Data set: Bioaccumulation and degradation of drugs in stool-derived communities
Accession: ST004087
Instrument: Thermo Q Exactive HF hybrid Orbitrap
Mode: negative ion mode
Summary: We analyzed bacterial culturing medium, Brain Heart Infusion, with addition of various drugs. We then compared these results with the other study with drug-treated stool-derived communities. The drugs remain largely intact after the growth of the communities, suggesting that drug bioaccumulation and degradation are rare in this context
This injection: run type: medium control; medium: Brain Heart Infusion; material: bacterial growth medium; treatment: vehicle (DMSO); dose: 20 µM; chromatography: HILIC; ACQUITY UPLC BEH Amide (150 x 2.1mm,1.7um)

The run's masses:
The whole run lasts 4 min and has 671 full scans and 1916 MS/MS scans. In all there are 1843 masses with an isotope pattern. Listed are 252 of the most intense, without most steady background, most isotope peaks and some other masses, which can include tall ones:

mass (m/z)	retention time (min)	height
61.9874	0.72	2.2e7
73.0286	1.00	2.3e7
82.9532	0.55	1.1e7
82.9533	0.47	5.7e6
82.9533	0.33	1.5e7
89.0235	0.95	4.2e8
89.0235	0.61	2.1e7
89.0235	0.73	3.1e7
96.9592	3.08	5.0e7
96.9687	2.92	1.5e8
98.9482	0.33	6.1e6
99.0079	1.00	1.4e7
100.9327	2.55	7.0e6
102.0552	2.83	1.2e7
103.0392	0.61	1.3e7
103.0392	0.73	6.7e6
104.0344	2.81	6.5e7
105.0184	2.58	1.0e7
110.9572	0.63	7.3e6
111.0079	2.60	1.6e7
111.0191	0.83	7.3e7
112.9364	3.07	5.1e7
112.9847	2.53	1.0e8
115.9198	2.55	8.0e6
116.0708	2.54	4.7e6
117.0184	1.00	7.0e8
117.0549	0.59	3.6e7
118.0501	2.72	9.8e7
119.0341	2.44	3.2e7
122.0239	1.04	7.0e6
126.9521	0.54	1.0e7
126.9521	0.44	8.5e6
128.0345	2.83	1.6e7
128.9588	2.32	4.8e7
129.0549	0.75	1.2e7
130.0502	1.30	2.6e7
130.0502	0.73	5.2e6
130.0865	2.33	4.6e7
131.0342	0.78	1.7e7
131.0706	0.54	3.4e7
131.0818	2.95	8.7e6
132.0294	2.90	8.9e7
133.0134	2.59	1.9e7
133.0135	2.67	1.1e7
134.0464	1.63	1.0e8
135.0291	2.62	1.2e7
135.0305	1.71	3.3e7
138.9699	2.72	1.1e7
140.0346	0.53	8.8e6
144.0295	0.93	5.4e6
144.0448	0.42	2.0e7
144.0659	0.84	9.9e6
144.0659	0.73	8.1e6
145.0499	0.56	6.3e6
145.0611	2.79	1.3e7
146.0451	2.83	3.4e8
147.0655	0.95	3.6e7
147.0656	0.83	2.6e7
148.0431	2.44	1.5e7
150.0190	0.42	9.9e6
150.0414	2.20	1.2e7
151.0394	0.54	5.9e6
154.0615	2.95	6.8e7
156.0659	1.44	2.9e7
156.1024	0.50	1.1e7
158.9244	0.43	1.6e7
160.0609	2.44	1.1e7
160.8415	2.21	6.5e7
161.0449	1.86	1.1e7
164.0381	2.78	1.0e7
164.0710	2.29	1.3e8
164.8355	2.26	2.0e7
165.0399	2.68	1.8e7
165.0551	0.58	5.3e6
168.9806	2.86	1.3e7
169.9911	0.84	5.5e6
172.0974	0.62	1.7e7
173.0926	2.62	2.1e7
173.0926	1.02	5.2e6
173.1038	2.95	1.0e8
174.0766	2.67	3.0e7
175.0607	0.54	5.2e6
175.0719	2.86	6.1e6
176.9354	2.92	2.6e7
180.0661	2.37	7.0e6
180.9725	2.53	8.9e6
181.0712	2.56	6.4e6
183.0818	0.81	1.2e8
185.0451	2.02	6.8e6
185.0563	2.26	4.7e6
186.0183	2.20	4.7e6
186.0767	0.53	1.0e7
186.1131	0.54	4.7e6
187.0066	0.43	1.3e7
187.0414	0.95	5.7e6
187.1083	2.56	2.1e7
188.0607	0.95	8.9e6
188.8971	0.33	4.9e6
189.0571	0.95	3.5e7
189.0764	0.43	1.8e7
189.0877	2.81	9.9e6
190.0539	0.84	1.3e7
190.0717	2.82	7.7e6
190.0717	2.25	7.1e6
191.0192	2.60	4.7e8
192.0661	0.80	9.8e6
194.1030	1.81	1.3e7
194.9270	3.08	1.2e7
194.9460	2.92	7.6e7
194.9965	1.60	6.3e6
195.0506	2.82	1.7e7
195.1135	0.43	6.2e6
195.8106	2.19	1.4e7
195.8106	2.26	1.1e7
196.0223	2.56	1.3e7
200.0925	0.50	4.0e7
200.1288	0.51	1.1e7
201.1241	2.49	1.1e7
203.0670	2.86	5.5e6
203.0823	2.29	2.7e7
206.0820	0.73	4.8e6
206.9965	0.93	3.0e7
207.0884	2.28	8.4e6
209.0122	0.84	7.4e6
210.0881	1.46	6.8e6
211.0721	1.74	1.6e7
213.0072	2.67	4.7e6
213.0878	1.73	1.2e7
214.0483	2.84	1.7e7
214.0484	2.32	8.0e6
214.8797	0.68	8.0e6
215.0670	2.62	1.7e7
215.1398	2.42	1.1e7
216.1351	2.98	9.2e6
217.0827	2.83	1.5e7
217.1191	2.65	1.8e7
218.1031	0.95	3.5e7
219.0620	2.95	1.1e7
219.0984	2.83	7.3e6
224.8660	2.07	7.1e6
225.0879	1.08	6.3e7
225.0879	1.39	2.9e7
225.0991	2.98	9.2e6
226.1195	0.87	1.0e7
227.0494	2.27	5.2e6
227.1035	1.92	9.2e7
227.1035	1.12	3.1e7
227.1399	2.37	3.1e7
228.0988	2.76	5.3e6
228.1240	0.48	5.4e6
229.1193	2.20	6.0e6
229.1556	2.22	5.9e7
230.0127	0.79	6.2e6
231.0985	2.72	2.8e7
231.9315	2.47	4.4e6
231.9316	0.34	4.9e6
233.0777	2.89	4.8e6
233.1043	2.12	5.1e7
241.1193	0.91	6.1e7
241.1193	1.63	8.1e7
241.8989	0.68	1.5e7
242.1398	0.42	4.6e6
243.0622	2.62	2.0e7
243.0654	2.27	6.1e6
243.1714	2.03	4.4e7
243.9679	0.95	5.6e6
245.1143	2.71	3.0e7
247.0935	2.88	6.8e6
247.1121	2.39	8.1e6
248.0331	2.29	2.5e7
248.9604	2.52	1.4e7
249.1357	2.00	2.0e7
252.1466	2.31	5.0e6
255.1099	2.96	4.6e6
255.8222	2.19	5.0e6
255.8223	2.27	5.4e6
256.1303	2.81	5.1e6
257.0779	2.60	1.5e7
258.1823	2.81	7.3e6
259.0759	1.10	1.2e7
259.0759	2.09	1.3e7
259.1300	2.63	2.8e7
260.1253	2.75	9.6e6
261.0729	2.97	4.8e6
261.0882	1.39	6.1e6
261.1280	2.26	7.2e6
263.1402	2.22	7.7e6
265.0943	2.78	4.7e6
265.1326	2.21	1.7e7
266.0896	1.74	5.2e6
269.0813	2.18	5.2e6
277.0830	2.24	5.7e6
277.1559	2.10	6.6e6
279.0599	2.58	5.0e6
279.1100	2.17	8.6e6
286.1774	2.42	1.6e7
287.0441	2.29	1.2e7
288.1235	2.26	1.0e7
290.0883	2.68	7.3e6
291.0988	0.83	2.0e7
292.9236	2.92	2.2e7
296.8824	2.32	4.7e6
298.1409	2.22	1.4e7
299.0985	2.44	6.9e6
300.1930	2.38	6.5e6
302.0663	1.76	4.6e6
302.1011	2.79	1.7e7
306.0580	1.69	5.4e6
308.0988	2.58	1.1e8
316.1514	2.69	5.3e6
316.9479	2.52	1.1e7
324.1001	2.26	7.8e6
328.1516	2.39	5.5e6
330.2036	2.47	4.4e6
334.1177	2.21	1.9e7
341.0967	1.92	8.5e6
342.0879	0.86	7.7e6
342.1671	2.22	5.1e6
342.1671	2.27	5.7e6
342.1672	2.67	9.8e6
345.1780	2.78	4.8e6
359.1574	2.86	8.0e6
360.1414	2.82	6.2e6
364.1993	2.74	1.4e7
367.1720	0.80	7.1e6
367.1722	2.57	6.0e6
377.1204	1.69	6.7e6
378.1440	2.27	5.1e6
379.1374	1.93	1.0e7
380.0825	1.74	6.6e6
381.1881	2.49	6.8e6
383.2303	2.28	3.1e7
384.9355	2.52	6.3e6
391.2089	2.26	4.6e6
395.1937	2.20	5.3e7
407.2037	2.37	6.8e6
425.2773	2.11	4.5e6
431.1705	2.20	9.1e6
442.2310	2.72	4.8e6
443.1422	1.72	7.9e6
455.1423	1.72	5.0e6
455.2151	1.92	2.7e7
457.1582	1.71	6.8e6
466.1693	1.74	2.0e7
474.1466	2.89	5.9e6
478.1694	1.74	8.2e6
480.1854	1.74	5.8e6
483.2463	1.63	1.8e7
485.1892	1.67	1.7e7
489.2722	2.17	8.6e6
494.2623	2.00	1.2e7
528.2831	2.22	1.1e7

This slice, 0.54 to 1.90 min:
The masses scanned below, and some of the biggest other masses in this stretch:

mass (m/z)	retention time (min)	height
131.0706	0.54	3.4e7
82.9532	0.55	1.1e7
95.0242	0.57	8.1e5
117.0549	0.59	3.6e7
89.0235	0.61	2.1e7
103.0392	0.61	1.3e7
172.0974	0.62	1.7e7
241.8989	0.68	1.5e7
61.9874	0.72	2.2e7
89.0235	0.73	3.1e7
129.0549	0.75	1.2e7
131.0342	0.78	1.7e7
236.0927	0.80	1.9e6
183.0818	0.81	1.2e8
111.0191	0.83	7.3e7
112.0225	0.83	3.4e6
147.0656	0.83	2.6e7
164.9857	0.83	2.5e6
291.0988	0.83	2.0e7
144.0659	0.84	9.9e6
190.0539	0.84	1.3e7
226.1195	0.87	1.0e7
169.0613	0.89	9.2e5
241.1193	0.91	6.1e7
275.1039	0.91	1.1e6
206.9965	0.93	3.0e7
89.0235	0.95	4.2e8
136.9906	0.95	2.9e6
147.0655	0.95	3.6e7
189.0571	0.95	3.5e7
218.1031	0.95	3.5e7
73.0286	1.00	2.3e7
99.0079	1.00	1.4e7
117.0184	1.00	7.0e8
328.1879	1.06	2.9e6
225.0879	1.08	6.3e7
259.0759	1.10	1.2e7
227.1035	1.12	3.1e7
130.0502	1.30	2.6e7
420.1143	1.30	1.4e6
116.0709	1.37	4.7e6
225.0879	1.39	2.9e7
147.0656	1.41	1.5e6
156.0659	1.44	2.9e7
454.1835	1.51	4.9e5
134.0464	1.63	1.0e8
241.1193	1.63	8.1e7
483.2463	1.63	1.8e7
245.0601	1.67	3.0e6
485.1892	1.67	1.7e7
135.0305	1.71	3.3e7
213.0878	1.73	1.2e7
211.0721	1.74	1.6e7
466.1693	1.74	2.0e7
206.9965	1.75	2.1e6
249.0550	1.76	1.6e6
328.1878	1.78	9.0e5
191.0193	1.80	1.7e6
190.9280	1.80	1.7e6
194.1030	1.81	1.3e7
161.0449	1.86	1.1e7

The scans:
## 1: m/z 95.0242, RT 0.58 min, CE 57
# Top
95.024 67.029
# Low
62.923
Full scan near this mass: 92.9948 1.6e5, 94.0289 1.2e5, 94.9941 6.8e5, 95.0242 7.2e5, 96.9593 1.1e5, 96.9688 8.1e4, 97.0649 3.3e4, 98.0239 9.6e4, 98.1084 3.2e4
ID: Precursor loses CO to 67.029. Ion formula probably C4H3N2O-. This scan alone may not settle the call.
Structure candidates for C4H4N2O [M-H]-, most likely first:
- 1H-pyrimidin-6-one, O=c1ccnc[nH]1 (0.14)
- not listed (0.86)

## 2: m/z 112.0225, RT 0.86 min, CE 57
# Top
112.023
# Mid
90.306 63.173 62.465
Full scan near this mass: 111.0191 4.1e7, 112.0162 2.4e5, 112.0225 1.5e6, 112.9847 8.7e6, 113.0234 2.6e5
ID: Ion formula probably C4H3N2O2-. The selected precursor is its M+1 isotope peak.

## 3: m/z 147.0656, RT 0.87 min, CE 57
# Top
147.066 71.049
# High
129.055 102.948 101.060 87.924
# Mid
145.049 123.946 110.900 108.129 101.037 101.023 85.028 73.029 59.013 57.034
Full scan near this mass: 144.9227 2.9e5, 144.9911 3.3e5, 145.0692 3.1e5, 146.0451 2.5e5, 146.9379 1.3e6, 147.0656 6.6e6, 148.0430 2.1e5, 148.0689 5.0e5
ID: Fragments: 101.060 C5H9O2-, 71.049 C4H7O-. Ion formula C6H11O4-; adduct and structure open.

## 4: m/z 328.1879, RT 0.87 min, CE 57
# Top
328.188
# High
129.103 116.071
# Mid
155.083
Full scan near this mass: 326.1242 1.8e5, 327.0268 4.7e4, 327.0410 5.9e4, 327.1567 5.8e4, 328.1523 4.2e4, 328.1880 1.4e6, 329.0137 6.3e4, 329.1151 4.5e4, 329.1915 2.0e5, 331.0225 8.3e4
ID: Assigned product ions: 155.083 C7H11N2O2-, 129.103 C6H13N2O-, 116.071 C5H10NO2-. Ion formula C15H26N3O5-; adduct and structure open.

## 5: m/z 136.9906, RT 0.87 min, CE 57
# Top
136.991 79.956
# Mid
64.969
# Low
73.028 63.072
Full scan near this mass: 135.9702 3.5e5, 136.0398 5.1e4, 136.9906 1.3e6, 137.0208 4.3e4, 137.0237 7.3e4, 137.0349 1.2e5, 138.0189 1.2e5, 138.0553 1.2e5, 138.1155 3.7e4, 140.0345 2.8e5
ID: C3H5O4S-; most likely C3H6O4S as [M-H]-. No structure assigned.
Structure candidates for C3H6O4S [M-H]-, most likely first:
- 2-oxopropane-1-sulfonic acid, CC(=O)CS(=O)(=O)O (0.12)
- oxiran-2-ylmethanesulfonic acid, O=S(=O)(O)CC1CO1 (0.04)
- not listed (0.84)

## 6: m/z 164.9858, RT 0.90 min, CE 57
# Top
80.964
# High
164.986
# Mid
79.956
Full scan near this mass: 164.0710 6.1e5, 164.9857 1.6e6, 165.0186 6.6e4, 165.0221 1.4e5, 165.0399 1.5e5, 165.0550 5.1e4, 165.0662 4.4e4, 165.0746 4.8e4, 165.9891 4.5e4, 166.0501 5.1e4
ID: C4H5O5S-; most likely C4H6O5S as [M-H]-. No structure assigned.
Structure candidates for C4H6O5S [M-H]-, most likely first:
- 5-oxooxolane-3-sulfonic acid, O=C1CC(S(=O)(=O)O)CO1 (0.20)
- 5-oxooxolane-2-sulfonic acid, O=C1CCC(S(=O)(=O)O)O1 (0.10)
- 2-oxooxolane-3-sulfonic acid, O=C1OCCC1S(=O)(=O)O (0.04)
- not listed (0.66)

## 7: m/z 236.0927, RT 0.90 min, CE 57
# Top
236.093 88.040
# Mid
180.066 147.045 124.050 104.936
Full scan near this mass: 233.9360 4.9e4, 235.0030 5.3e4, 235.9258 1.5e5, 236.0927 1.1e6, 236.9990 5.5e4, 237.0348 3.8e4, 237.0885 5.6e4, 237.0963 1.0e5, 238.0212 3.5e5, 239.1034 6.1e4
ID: C12H14NO4-; most likely C12H15NO4 as [M-H]-. No structure assigned. Class: Carboxylic acids and derivatives.
Structure candidates for C12H15NO4 [M-H]-, most likely first:
- 3-(4-hydroxyphenyl)-2-(propanoylamino)propanoic acid, CCC(=O)NC(Cc1ccc(O)cc1)C(=O)O (0.13)
- N-lactoyl-phenylalanine, CC(O)C(=O)NC(Cc1ccccc1)C(=O)O (0.12)
- 2-[3-(4-hydroxyphenyl)propanoylamino]propanoic acid, CC(NC(=O)CCc1ccc(O)cc1)C(=O)O (0.03)
- not listed (0.72)

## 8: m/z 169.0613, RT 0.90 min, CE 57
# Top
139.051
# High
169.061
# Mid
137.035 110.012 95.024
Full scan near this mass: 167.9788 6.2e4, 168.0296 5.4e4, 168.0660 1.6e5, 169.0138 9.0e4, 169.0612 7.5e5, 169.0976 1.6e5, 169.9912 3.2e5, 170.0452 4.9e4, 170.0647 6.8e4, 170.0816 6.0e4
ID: Precursor loses CH2O to 139.051, CH4O to 137.035. Ion formula probably C7H9N2O3-.

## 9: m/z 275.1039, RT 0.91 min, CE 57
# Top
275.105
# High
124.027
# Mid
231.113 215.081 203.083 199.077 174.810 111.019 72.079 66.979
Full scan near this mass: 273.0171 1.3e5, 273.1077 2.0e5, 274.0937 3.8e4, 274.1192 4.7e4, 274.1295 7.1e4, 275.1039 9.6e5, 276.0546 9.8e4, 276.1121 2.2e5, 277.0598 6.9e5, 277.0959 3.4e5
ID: Assigned product ions: 231.113 C13H15N2O2-, 215.081 C12H11N2O2-, 203.083 C11H11N2O2-, 199.077 C13H11O2-, 111.019 C4H3N2O2-. Ion formula C14H15N2O4-; adduct and structure open.

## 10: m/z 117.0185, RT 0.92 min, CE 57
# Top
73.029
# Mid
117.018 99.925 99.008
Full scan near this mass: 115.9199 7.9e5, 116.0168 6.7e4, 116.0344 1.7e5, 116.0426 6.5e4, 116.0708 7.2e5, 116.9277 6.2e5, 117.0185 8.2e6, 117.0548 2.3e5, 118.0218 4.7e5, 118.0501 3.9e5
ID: Ion formula C4H5O4-; adduct and structure open.

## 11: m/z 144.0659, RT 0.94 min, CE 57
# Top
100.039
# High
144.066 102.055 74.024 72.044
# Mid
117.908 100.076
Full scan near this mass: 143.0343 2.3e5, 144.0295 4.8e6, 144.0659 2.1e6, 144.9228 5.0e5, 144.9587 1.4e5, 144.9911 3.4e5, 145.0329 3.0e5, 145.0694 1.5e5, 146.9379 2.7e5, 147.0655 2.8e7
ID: C6H10NO3-; most likely C6H11NO3 as [M-H]-. No structure assigned.

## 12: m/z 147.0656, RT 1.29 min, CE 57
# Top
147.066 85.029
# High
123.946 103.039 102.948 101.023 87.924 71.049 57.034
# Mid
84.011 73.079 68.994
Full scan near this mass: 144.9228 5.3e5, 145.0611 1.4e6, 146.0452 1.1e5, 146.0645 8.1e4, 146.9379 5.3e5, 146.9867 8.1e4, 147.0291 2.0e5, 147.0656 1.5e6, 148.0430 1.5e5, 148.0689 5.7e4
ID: Precursor loses C2H6O to 101.023. Ion formula probably C6H11O4-.

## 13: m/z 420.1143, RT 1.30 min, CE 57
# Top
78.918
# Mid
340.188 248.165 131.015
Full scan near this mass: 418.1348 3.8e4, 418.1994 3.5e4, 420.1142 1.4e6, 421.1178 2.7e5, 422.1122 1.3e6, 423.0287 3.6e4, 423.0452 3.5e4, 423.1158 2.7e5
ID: Ion formula probably C17H23BrN7O-. This scan alone may not settle the call.

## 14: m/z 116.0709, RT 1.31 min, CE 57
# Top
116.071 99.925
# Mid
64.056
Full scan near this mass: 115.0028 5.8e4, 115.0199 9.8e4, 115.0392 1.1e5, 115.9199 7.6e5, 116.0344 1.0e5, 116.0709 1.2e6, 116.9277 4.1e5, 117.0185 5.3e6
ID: Ion formula C5H10NO2-; adduct and structure open. This scan alone may not settle the call.

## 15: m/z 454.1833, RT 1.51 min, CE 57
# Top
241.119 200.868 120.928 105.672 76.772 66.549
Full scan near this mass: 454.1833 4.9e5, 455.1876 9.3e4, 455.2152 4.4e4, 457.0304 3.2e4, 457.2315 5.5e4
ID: Ion formula probably C18H27F3N3O7-. Another ion of the same compound would help confirm this. Some main peaks are unassigned, so the spectrum may be mixed.

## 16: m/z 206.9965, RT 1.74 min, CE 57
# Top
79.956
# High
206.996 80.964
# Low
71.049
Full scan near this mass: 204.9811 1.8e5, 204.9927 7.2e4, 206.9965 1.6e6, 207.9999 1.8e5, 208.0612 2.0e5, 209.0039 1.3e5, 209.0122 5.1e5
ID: Ion formula probably C6H7O6S-.

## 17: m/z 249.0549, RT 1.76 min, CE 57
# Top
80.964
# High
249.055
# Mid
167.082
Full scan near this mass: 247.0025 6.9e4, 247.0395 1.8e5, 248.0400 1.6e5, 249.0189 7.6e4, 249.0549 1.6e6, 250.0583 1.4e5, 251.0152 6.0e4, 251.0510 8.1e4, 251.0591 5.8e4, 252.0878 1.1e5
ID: Assigned ions: 167.082 C8H11N2O2-, 80.964 HO3S-. C8H13N2O5S-; most likely C8H14N2O5S as [M-H]-. No structure assigned.

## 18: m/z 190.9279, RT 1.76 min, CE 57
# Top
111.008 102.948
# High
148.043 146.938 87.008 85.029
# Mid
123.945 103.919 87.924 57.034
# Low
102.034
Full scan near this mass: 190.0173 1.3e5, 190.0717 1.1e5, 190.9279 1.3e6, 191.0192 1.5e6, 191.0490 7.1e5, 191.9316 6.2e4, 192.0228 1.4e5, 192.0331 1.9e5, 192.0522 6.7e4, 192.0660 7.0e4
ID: Likely inorganic or metal-containing ion. The spectrum may be mixed.

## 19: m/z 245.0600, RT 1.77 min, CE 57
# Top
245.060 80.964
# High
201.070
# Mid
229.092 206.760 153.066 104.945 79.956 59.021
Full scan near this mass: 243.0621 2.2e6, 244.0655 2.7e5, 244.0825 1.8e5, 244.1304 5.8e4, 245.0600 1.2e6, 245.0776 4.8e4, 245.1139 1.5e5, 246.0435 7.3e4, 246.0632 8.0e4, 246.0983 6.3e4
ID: Precursor loses CO2 to 201.070. Formula candidates: C9H13N2O4S- 0.78. Top candidate: [M-H]- of C9H14N2O4S. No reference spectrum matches.

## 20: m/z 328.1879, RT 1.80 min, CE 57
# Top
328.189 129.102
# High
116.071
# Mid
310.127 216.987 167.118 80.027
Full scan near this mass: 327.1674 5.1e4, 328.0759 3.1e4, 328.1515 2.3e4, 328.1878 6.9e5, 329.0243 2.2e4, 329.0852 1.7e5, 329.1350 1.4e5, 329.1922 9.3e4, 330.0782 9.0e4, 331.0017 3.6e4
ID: Formula candidates: C15H26N3O5- 0.55. Top candidate: [M-H]- of C15H27N3O5. Under C15H26N3O5-: peaks explained: 167.118 C9H15N2O-, 129.102 C6H13N2O-, 116.071 C5H10NO2-. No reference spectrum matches.

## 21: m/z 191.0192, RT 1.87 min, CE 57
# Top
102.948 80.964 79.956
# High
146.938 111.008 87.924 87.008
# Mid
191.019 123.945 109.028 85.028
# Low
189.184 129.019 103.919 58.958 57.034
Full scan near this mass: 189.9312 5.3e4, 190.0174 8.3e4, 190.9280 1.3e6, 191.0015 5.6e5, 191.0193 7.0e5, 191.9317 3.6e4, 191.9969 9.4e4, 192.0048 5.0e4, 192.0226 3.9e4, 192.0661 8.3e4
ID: Ion formula C6H7O7-; adduct and structure open. Some main peaks are unassigned, so the spectrum may be mixed. The spectrum may be mixed.

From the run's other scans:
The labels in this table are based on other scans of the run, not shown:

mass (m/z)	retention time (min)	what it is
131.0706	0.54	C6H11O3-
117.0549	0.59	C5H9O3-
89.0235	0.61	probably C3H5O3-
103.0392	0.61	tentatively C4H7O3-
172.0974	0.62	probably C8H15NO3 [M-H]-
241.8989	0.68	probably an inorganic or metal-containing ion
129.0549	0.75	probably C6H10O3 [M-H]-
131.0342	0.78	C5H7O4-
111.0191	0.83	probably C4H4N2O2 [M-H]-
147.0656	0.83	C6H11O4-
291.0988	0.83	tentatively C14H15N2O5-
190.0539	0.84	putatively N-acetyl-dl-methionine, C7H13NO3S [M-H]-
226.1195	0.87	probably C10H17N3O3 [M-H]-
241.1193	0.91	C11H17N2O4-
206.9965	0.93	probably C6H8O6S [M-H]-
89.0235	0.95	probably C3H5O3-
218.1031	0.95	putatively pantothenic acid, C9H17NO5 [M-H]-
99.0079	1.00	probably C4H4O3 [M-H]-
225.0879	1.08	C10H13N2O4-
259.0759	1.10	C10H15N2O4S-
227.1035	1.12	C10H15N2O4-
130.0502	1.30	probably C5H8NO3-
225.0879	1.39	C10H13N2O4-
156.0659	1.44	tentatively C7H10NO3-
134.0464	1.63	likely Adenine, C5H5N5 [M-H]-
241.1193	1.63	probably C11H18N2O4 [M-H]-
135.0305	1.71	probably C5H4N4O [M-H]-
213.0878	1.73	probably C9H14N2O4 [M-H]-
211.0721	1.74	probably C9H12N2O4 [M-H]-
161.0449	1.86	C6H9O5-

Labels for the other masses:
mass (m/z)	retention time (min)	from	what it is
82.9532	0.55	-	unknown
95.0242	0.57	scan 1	tentatively C4H3N2O-
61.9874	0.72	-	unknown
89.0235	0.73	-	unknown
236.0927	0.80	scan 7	probably C12H15NO4 [M-H]-
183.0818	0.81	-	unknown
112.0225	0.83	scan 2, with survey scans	probably an isotope peak of 111.0191
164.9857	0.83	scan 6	probably C4H6O5S [M-H]-
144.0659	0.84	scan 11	probably C6H11NO3 [M-H]-
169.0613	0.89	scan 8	tentatively C7H9N2O3-
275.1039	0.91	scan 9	C14H15N2O4-
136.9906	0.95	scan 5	probably C3H6O4S [M-H]-
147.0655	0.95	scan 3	C6H11O4-
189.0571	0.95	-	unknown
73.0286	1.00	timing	probably an in-source fragment of the molecule that gives 117.0184 (C4H5O4-)
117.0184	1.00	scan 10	C4H5O4-
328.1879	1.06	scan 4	C15H26N3O5-
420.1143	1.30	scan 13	tentatively C17H23BrN7O-
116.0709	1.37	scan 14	probably C5H10NO2-
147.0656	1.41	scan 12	tentatively C6H11O4-
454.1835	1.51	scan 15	tentatively C18H27F3N3O7- (the spectrum may be mixed)
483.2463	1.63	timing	probably [2M-H]- of the molecule that gives 241.1193 (C11H18N2O4)
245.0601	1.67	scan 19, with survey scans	probably an isotope peak of 243.0622
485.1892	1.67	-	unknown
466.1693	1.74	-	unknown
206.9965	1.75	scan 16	tentatively C6H7O6S-
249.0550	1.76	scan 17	probably C8H14N2O5S [M-H]-
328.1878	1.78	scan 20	unknown
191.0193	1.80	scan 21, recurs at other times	probably C6H7O7- (the spectrum may be mixed) (perhaps background, or a peak's tail)
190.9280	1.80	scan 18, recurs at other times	probably an inorganic or metal-containing ion (perhaps background, or a peak's tail)
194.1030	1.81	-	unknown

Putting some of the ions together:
- At 1.63 min, 2 masses probably come from one molecule, C11H18N2O4: 241.1193 [M-H]- and 483.2463 [2M-H]-.